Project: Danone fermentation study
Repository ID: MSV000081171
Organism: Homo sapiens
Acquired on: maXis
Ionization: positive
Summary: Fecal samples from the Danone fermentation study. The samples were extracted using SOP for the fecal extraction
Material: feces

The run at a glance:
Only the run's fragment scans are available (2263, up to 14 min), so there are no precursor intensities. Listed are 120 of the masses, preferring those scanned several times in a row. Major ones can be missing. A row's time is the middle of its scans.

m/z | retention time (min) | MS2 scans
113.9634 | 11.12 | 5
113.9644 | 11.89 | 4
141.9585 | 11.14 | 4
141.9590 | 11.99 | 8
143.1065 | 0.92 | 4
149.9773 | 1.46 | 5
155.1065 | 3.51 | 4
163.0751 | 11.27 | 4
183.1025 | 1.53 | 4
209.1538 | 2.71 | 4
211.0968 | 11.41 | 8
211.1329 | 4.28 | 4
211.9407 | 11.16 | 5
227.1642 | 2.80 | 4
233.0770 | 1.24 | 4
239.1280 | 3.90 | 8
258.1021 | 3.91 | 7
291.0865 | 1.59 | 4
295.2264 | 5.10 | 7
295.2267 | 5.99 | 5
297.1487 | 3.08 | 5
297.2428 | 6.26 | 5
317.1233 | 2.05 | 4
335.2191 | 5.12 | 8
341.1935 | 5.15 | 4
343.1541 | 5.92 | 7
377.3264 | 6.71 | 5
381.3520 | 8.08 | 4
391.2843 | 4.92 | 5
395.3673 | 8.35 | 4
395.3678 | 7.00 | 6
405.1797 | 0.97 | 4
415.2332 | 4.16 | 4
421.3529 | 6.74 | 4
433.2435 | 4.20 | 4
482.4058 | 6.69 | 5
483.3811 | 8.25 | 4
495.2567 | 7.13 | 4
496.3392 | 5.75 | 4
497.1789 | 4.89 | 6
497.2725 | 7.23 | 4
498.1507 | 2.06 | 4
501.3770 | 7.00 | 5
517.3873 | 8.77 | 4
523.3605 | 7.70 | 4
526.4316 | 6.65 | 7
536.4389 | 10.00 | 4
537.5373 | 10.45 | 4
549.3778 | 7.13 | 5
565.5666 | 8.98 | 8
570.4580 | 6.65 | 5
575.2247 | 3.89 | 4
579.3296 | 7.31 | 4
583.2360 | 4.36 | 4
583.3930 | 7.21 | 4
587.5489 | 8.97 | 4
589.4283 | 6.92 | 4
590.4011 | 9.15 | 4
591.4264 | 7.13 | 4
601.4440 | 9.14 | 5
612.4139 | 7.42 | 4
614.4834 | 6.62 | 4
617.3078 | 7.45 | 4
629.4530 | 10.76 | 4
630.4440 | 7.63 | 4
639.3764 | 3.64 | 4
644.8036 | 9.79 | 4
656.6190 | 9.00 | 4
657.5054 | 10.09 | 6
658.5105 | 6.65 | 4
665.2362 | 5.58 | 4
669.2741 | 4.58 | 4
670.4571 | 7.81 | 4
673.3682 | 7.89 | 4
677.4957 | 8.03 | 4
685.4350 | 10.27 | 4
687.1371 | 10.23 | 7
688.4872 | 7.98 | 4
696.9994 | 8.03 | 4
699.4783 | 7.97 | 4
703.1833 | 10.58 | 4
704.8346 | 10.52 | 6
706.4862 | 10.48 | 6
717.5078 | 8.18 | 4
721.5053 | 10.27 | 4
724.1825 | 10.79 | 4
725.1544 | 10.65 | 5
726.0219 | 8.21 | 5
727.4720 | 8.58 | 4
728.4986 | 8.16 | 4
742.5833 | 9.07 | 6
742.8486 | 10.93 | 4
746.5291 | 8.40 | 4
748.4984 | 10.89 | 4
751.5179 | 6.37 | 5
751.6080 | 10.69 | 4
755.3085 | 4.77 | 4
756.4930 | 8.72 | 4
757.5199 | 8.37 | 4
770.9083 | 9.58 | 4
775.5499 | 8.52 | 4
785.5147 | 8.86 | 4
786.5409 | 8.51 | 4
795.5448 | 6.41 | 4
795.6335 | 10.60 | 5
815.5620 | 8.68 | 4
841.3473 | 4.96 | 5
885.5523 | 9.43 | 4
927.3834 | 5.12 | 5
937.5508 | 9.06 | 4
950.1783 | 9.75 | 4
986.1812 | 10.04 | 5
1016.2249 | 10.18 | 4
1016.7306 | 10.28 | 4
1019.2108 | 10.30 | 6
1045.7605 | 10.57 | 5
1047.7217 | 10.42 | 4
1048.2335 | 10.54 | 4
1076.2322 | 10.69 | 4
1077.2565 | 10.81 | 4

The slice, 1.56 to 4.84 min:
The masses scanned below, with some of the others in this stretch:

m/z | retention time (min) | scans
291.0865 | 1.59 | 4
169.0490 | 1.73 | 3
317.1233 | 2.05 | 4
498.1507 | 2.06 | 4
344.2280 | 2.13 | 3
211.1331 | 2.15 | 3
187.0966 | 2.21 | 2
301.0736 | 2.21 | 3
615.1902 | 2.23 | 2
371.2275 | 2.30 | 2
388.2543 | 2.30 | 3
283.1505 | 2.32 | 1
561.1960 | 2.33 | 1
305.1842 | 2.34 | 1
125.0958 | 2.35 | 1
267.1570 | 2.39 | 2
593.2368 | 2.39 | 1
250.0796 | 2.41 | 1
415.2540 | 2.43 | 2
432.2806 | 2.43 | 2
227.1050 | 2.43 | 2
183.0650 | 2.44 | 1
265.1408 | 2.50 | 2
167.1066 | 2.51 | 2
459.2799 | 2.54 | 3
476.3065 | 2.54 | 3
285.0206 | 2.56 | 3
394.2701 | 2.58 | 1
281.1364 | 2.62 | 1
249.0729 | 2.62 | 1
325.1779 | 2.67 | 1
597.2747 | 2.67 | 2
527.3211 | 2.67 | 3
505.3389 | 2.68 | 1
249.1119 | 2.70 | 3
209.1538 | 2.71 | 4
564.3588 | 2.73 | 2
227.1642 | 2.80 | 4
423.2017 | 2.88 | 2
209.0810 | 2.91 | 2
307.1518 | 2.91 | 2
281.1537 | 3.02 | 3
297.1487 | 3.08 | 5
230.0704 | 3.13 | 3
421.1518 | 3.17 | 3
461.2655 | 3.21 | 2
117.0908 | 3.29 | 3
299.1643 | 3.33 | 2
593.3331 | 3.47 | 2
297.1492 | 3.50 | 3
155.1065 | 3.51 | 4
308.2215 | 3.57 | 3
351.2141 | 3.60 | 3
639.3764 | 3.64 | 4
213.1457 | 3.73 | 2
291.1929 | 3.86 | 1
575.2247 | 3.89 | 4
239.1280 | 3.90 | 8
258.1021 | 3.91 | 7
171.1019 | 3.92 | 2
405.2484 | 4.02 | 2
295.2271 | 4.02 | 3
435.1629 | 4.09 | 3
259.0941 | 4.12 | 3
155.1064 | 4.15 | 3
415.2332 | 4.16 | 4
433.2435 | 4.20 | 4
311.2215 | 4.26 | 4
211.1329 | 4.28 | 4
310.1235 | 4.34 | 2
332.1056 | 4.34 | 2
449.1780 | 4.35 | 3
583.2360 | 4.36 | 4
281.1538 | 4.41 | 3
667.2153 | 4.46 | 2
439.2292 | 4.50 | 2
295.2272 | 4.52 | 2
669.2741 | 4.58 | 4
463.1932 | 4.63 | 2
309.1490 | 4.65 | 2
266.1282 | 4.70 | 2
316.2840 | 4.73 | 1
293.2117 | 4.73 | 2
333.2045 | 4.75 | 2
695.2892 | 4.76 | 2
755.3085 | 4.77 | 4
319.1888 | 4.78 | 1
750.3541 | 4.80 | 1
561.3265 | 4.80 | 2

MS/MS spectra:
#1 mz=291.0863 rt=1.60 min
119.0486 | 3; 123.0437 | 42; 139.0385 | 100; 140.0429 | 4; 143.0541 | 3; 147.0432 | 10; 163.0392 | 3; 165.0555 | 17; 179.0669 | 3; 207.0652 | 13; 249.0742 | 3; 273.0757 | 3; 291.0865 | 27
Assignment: [M+H]+, C15H14O6, Oc1cc(O)c2c(c1)OC(c1ccc(O)c(O)c1)C(O)C2, epicatechin [level 2] Ambiguous: 3`,4,4`,5,7-Pentahydroxyflavan (Oc1cc(O)c2c(c1)OC(c1ccc(O)c(O)c1)CC2O) fits too.
Peak assignments:
  119.0486 C8H7O+
  123.0437 C7H7O2+
  139.0385 C7H7O3+
  147.0432 C9H7O2+
  163.0392 C9H7O3+
  207.0652 C11H11O4+ loss of C4H4O2
  249.0742 C13H13O5+ loss of C2H2O
  273.0757 C15H13O5+ loss of H2O
  291.0865 C15H15O6+ (precursor)

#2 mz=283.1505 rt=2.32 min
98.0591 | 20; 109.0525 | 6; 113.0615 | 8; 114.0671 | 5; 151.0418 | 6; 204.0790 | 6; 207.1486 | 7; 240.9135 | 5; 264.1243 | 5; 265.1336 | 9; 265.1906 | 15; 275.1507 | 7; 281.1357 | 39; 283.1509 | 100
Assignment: No confident match or formula.

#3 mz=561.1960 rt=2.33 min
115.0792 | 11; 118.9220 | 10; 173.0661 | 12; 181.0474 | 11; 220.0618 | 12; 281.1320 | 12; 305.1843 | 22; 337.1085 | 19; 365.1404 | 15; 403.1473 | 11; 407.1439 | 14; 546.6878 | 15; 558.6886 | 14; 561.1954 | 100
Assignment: Ion formula probably C26H34NaO12+. A better scan would help confirm this.

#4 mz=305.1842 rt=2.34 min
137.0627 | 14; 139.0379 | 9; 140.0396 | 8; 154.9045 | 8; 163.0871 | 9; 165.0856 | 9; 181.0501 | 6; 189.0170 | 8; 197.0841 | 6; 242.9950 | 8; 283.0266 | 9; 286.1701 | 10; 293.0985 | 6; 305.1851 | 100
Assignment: Ion formula probably C15H26N2NaO3+. Another ion of the same compound would help confirm this.

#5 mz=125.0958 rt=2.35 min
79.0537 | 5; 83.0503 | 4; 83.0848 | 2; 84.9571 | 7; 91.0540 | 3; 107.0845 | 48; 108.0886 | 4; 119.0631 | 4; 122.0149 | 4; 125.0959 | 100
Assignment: Ion C8H13O+, likely [M+H]+ of C8H12O; structure open. Estimated probability 0.87. Likely class: Organooxygen compounds.
Possible structures for C8H12O [M+H]+ (probability):
  3,6-dimethylcyclohex-3-en-1-one, CC1=CCC(C)C(=O)C1 12%
  6-Methyl-3,5-heptadien-2-one, CC(=O)C=CC=C(C)C 12%
  4,6-dimethylcyclohex-3-en-1-one, CC1=CCC(=O)C(C)C1 5%
  3,5,5-trimethyl-2-cyclopenten-1-one, CC1=CC(=O)C(C)(C)C1 3%
  none of these 68%
Peak assignments:
  79.0537 C6H7+ loss of C2H6O
  83.0848 C6H11+ loss of C2H2O
  91.0540 C7H7+
  107.0845 C8H11+ loss of H2O
  125.0959 C8H13O+ (precursor)

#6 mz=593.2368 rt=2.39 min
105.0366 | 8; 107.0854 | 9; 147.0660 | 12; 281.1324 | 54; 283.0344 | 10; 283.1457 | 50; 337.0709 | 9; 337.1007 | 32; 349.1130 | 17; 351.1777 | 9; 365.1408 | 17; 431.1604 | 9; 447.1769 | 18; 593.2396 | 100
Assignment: Losses from the precursor: C6H10O4 to 447.1769. By mass alone: 107.0854 C8H11+.

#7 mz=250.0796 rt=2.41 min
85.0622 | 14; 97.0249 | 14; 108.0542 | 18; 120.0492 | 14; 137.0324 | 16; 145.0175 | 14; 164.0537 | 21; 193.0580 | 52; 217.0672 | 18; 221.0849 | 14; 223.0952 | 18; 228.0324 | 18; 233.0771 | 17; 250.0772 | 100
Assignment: No annotation.

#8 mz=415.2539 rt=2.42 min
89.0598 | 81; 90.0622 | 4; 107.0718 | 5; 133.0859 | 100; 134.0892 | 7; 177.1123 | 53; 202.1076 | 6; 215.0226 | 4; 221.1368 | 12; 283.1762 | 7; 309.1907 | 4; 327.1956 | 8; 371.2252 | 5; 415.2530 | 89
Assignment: Putatively Nonaethylene glycol (C18H38O10, [M+H]+): OCCOCCOCCOCCOCCOCCOCCOCCOCCO.
Peak assignments:
  89.0598 C4H9O2+ from *CCOCCO
  133.0859 C6H13O3+ from *CCOCCOCCO
  177.1123 C8H17O4+ from *CCOCCOCCOCCO
  221.1368 C10H21O5+ from *CCOCCOCCOCCOCCO
  283.1762 C12H27O7+ from *OCCOCCOCCOCCOCCOCCO
  309.1907 C14H29O7+ from *CCOCCOCCOCCOCCOCCOCCO
  371.2252 C16H35O9+ loss of C2H4O
  415.2530 C18H39O10+ (precursor)

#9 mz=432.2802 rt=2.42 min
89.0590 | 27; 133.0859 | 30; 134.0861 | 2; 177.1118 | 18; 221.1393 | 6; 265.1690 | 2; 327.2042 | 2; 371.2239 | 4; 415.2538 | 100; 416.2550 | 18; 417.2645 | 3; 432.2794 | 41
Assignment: Comes out with scan 8, and together they fit one molecule, C18H38O10, as [M+H]+ there and [M+NH4]+ here. Likely Nonaethylene glycol, OCCOCCOCCOCCOCCOCCOCCOCCOCCO (C18H38O10, [M+NH4]+). Estimated probability 0.87.
Possible structures for C18H38O10 [M+NH4]+ (probability):
  Nonaethylene glycol, OCCOCCOCCOCCOCCOCCOCCOCCOCCO 87%
  none of these 13%
Peak assignments:
  89.0590 C4H9O2+ from *CCOCCO
  133.0859 C6H13O3+ from *CCOCCOCCO
  177.1118 C8H17O4+ from *CCOCCOCCOCCO
  221.1393 C10H21O5+ from *CCOCCOCCOCCOCCO
  415.2538 C18H39O10+ loss of NH3
  432.2794 C18H42NO10+ (precursor)

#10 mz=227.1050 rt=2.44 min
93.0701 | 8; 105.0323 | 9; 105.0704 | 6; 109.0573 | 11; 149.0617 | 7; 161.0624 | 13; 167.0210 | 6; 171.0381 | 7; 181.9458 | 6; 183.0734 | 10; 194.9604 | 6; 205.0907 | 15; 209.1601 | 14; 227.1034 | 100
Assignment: By mass alone: 105.0704 C8H9+, 93.0701 C7H9+.

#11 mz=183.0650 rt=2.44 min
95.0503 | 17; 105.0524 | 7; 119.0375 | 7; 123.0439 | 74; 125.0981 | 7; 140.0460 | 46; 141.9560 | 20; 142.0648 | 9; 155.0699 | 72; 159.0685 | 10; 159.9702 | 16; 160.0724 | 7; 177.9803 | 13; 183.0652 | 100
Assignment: Tentatively Syringaldehyde, COc1cc(C=O)cc(OC)c1O or a related isomer (C9H10O4, [M+H]+). A better scan would help confirm this. Estimated probability 0.61.
Possible structures for C9H10O4 [M+H]+ (probability):
  Syringaldehyde, COc1cc(C=O)cc(OC)c1O 32%
  2,5-dihydroxy-4-methoxy-3-methylbenzaldehyde, COc1c(O)cc(C=O)c(O)c1C 6%
  COC1=C(OC)C2OC2(C=O)C=C1 5%
  none of these 57%
Peak assignments:
  123.0439 C7H7O2+ loss of C2H4O2
  140.0460 C7H8O3+•
  155.0699 C8H11O3+ loss of CO
  183.0652 C9H11O4+ (precursor)

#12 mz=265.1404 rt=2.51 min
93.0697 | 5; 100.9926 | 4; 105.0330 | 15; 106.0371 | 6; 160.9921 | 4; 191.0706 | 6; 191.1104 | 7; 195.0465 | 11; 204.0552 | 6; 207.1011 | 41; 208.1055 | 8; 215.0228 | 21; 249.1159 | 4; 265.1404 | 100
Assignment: Ion formula probably C13H22NaO4+. A better scan would help confirm this.

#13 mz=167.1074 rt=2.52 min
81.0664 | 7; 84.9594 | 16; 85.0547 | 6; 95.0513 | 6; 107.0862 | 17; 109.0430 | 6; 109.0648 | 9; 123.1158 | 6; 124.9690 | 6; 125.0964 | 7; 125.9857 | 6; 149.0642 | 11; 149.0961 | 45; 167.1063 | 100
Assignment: Ion formula probably C10H15O2+. Estimated probability 0.86.
Possible structures for C10H14O2 [M+H]+ (probability):
  Camphorquinone, CC12CCC(C(=O)C1=O)C2(C)C 25%
  Idramantone, O=C1C2CC3CC1CC(O)(C3)C2 13%
  3-methoxy-2-prop-2-enylcyclohex-2-en-1-one, C=CCC1=C(OC)CCCC1=O 4%
  none of these 58%
Peak assignments:
  107.0862 C8H11+ loss of C2H4O2
  109.0648 C7H9O+ loss of C3H6O
  123.1158 C9H15+ loss of CO2
  125.0964 C8H13O+ loss of C2H2O
  149.0961 C10H13O+ loss of H2O
  167.1063 C10H15O2+ (precursor)

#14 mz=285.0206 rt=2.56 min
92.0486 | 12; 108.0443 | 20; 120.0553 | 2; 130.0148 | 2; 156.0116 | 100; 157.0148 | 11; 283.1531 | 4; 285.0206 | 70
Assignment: Level 2: Sulfachloropyridazine | C10H9ClN4O2S | [M+H]+ | Nc1ccc(S(=O)(=O)Nc2ccc(Cl)nn2)cc1 The spectrum does not separate it from Sulfaclozine (Nc1ccc(S(=O)(=O)Nc2cncc(Cl)n2)cc1).
Peak assignments:
  92.0486 C6H6N+
  108.0443 C6H6NO+
  156.0116 C6H6NO2S+
  285.0206 C10H10ClN4O2S+ (precursor)

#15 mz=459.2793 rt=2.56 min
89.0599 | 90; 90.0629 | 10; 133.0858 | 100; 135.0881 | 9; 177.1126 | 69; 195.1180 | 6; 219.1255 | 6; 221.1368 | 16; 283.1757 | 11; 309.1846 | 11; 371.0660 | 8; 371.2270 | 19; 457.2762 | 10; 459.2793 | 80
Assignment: Likely decaethylene glycol, OCCOCCOCCOCCOCCOCCOCCOCCOCCOCCO (C20H42O11, [M+H]+). Estimated probability 0.79.
Possible structures for C20H42O11 [M+H]+ (probability):
  decaethylene glycol, OCCOCCOCCOCCOCCOCCOCCOCCOCCOCCO 79%
  none of these 21%
Peak assignments:
  89.0599 C4H9O2+ from *CCOCCO
  133.0858 C6H13O3+ from *CCOCCOCCO
  177.1126 C8H17O4+ from *CCOCCOCCOCCO
  221.1368 C10H21O5+ from *CCOCCOCCOCCOCCO
  283.1757 C12H27O7+ from *OCCOCCOCCOCCOCCOCCO
  371.2270 C16H35O9+ from *OCCOCCOCCOCCOCCOCCOCCOCCO

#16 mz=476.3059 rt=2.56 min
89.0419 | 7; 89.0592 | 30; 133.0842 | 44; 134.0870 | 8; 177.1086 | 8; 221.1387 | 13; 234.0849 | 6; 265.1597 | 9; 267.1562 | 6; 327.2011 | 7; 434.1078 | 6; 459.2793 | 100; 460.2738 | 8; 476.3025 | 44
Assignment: Appears at about the same time as scan 15, and the two masses fit one molecule, C20H42O11, as [M+H]+ there and [M+NH4]+ here. Likely decaethylene glycol, OCCOCCOCCOCCOCCOCCOCCOCCOCCOCCO (C20H42O11, [M+NH4]+). Estimated probability 0.83.
Possible structures for C20H42O11 [M+NH4]+ (probability):
  decaethylene glycol, OCCOCCOCCOCCOCCOCCOCCOCCOCCOCCO 83%
  none of these 17%
Peak assignments:
  89.0592 C4H9O2+ from *CCOCCO
  221.1387 C10H21O5+ from *CCOCCOCCOCCOCCO
  327.2011 C14H31O8+ from *OCCOCCOCCOCCOCCOCCOCCO
  459.2793 C20H43O11+ loss of NH3
  460.2738 C19H42NO11+ loss of CH4
  476.3025 C20H46NO11+ (precursor)

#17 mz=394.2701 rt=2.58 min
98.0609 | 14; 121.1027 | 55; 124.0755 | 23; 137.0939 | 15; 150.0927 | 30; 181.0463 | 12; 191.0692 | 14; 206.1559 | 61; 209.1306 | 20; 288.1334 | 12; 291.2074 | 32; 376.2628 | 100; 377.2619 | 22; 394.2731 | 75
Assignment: Unassigned.

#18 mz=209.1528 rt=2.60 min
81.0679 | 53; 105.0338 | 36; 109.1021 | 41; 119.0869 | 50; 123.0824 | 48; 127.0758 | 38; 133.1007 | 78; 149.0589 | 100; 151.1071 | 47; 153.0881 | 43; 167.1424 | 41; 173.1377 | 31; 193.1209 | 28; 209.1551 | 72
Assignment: Ion formula probably C13H21O2+.

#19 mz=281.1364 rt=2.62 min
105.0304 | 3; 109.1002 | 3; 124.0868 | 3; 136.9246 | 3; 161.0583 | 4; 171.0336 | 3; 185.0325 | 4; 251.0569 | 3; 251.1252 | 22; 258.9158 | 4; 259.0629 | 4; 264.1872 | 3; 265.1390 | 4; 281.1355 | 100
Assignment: Losses from the precursor: CH2O to 251.1252. By mass alone: 109.1002 C8H13+.

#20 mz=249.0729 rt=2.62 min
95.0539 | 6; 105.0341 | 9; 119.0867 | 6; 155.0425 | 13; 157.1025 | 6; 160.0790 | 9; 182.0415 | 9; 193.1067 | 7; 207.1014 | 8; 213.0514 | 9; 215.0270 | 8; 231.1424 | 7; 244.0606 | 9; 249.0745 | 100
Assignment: Ion formula probably C11H14NaO5+. A better scan would help confirm this.

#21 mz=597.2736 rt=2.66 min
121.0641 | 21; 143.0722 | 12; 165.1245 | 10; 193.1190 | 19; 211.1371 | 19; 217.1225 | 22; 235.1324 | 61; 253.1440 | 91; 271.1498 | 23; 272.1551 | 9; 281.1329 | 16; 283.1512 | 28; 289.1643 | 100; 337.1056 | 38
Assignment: Ion C26H45O15+, likely [M+H]+ of C26H44O15; structure open. Estimated probability 0.90.
Peak assignments:
  121.0641 C8H9O+
  217.1225 C14H17O2+
  235.1324 C14H19O3+
  253.1440 C14H21O4+
  281.1329 C22H17+
  289.1643 C14H25O6+

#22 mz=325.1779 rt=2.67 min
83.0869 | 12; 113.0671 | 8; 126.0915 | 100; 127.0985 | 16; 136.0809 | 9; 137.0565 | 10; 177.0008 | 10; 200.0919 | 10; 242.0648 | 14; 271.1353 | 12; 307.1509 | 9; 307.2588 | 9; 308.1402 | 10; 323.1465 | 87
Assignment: Ion formula probably C16H25N2O5+. A better scan would help confirm this.

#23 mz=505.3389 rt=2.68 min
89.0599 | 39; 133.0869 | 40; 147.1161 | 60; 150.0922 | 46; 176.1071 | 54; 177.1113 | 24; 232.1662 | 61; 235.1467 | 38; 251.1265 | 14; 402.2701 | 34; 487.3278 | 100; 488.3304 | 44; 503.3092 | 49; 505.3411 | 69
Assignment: Losses from the precursor: H2O to 487.3278. By mass alone: 147.1161 C11H15+, 89.0599 C4H9O2+.

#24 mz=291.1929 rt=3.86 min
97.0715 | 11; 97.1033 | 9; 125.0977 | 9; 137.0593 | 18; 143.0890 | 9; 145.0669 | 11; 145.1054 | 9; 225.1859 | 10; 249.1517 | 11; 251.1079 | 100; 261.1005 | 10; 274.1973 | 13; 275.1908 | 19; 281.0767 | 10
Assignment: Unknown.

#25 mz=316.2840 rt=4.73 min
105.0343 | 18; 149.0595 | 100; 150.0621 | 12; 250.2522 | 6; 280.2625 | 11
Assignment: Ion C18H38NO3+, likely [M+H]+ of C18H37NO3; structure open.

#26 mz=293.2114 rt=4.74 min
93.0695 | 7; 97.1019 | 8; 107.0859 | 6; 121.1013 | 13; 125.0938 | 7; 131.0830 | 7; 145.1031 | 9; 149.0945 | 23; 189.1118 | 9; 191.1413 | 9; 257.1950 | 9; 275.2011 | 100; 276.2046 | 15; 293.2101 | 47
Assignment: Ion C18H29O3+, likely [M+H]+ of C18H28O3; structure open. Estimated probability 0.76.
Peak assignments:
  93.0695 C7H9+
  97.1019 C7H13+
  107.0859 C8H11+
  121.1013 C9H13+
  275.2011 C18H27O2+ loss of H2O
  293.2101 C18H29O3+ (precursor)

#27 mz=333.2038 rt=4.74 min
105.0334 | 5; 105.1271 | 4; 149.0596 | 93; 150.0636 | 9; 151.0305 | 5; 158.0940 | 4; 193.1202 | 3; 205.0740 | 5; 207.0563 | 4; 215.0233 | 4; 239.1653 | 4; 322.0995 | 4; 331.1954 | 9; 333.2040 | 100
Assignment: Ion formula C20H29O4+; adduct and structure open. A better scan would help confirm this. Estimated probability 0.95.
Peak assignments:
  105.0334 C7H5O+
  149.0596 C9H9O2+
  333.2040 C20H29O4+ (precursor)

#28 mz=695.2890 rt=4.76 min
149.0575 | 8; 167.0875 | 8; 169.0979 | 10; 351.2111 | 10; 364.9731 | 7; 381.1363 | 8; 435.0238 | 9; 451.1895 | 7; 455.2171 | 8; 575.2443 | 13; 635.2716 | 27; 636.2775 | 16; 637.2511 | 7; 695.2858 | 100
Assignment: Ion formula probably C32H48NaO15+. Estimated probability 0.61.
Peak assignments:
  149.0575 C7H10NaO2+
  351.2111 C27H27+
  381.1363 C13H26NaO11+
  575.2443 C28H40NaO11+
  635.2716 C32H43O13+
  695.2858 C32H48NaO15+ (precursor)

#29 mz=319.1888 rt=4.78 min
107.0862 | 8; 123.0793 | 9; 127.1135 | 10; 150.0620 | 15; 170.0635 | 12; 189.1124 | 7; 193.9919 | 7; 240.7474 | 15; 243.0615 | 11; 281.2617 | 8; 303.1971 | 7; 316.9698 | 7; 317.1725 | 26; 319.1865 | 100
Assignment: By mass alone: 107.0862 C8H11+.

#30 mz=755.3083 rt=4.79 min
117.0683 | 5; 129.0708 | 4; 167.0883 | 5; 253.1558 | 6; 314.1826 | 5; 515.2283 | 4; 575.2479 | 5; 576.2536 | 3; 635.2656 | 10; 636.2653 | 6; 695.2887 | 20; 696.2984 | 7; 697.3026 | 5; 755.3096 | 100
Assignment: Ion formula probably C34H52NaO17+. Estimated probability 0.61.
Peak assignments:
  253.1558 C16H22NaO+
  515.2283 C19H40NaO14+
  575.2479 C28H40NaO11+
  576.2536 C28H41NaO11+•
  695.2887 C32H48NaO15+ loss of C2H4O2
  755.3096 C34H52NaO17+ (precursor)

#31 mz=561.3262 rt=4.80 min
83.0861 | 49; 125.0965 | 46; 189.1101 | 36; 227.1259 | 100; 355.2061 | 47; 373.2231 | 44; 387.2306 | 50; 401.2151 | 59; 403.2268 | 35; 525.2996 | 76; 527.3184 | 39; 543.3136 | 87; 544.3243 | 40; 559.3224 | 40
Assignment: Ion formula probably C28H49O11+. A better scan would help confirm this.

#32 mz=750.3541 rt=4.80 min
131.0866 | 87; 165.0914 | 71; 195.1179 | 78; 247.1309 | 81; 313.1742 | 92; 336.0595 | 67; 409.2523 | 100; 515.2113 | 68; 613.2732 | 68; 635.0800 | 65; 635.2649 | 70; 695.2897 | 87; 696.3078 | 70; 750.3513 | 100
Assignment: Ion formula probably C34H56NO17+. Another ion of the same compound would help confirm this. Estimated probability 0.89.
Peak assignments:
  165.0914 C10H13O2+
  409.2523 C30H33O+
  515.2113 C24H35O12+
  613.2732 C29H43NO13+•
  696.3078 C30H50NO17+ loss of C4H6
  750.3513 C34H56NO17+ (precursor)

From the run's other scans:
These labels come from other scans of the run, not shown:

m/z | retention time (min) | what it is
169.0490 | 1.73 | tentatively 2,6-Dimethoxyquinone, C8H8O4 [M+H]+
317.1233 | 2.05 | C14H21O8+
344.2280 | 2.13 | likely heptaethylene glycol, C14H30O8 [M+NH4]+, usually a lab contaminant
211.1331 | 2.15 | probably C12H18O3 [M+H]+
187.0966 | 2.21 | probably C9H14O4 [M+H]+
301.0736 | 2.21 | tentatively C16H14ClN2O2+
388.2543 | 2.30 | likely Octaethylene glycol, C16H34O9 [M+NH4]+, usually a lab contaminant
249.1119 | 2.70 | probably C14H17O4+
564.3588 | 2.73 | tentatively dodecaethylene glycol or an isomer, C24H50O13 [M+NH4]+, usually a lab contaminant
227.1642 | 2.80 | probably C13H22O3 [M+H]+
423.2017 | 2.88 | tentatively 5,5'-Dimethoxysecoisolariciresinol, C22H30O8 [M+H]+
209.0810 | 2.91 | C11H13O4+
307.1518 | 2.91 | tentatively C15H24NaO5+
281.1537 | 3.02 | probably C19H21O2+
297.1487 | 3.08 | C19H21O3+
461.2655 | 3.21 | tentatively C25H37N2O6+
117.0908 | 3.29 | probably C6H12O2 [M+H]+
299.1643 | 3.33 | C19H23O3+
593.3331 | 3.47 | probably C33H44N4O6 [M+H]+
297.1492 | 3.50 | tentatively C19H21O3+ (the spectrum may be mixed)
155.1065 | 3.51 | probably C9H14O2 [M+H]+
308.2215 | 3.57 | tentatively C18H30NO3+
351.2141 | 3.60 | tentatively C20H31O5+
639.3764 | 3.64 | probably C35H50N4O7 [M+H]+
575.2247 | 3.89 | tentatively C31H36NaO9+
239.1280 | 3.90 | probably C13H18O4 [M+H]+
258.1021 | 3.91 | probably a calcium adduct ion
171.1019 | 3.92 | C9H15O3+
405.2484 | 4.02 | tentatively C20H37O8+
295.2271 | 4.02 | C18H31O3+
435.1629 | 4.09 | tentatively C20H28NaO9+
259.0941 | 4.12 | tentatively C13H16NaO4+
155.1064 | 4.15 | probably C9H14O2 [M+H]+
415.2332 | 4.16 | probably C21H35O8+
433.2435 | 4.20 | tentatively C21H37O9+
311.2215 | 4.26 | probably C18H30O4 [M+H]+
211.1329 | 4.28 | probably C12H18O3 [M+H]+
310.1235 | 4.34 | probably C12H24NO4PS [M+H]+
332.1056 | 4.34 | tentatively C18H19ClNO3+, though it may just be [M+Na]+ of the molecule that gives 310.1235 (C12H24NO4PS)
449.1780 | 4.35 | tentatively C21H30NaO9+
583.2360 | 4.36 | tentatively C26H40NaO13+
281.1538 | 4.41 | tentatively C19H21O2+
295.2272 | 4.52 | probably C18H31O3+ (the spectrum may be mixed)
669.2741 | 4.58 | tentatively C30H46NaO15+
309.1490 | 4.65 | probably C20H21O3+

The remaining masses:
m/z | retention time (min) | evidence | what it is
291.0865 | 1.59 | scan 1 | putatively epicatechin or an isomer, C15H14O6 [M+H]+
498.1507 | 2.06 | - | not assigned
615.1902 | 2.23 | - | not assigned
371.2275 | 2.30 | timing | probably [M+H]+ of the molecule that gives 388.2543 (likely Octaethylene glycol), usually a lab contaminant
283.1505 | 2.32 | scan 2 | not assigned
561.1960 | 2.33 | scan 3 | tentatively C26H34NaO12+
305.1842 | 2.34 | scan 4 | tentatively C15H26N2NaO3+
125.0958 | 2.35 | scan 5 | probably C8H12O [M+H]+
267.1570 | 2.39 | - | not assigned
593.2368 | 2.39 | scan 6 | not assigned
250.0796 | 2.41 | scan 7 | not assigned
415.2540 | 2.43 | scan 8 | putatively Nonaethylene glycol, C18H38O10 [M+H]+, usually a lab contaminant
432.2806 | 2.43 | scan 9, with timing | probably [M+NH4]+ of the molecule that gives 415.2540 (putatively Nonaethylene glycol), usually a lab contaminant
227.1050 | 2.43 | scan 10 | not assigned
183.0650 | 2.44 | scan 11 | tentatively Syringaldehyde or an isomer, C9H10O4 [M+H]+
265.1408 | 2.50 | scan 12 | tentatively C13H22NaO4+
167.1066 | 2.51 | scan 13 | tentatively C10H15O2+
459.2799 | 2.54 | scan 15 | likely decaethylene glycol, C20H42O11 [M+H]+, usually a lab contaminant
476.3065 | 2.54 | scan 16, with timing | probably [M+NH4]+ of the molecule that gives 459.2799 (likely decaethylene glycol), usually a lab contaminant
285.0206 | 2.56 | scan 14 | putatively Sulfachloropyridazine or an isomer, C10H9ClN4O2S [M+H]+, often an added standard
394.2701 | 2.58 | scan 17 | not assigned
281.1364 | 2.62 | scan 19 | not assigned
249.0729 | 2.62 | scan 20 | tentatively C11H14NaO5+
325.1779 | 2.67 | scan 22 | tentatively C16H25N2O5+
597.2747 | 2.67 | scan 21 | probably C26H44O15 [M+H]+
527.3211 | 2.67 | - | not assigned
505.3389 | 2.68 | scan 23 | not assigned
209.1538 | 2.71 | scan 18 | tentatively C13H21O2+
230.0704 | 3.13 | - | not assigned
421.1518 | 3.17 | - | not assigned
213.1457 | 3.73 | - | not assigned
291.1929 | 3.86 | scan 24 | not assigned
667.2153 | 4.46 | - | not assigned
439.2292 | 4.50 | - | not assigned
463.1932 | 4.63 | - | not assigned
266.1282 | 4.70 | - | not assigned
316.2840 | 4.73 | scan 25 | probably C18H37NO3 [M+H]+
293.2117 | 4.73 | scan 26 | probably C18H28O3 [M+H]+
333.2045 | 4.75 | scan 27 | probably C20H29O4+
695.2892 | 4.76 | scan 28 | tentatively C32H48NaO15+
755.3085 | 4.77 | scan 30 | tentatively C34H52NaO17+
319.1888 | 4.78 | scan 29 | not assigned
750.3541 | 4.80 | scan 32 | tentatively C34H56NO17+
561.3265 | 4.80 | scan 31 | tentatively C28H49O11+

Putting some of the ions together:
- At 2.30 min, 2 masses probably come from one molecule, likely Octaethylene glycol (C16H34O9), usually a lab contaminant: 388.2543 [M+NH4]+ and 371.2275 [M+H]+.
- At 2.43 min, 2 masses probably come from one molecule, putatively Nonaethylene glycol (C18H38O10), usually a lab contaminant: 415.2540 [M+H]+ and 432.2806 [M+NH4]+.
- At 2.54 min, 2 masses probably come from one molecule, likely decaethylene glycol (C20H42O11), usually a lab contaminant: 459.2799 [M+H]+ and 476.3065 [M+NH4]+.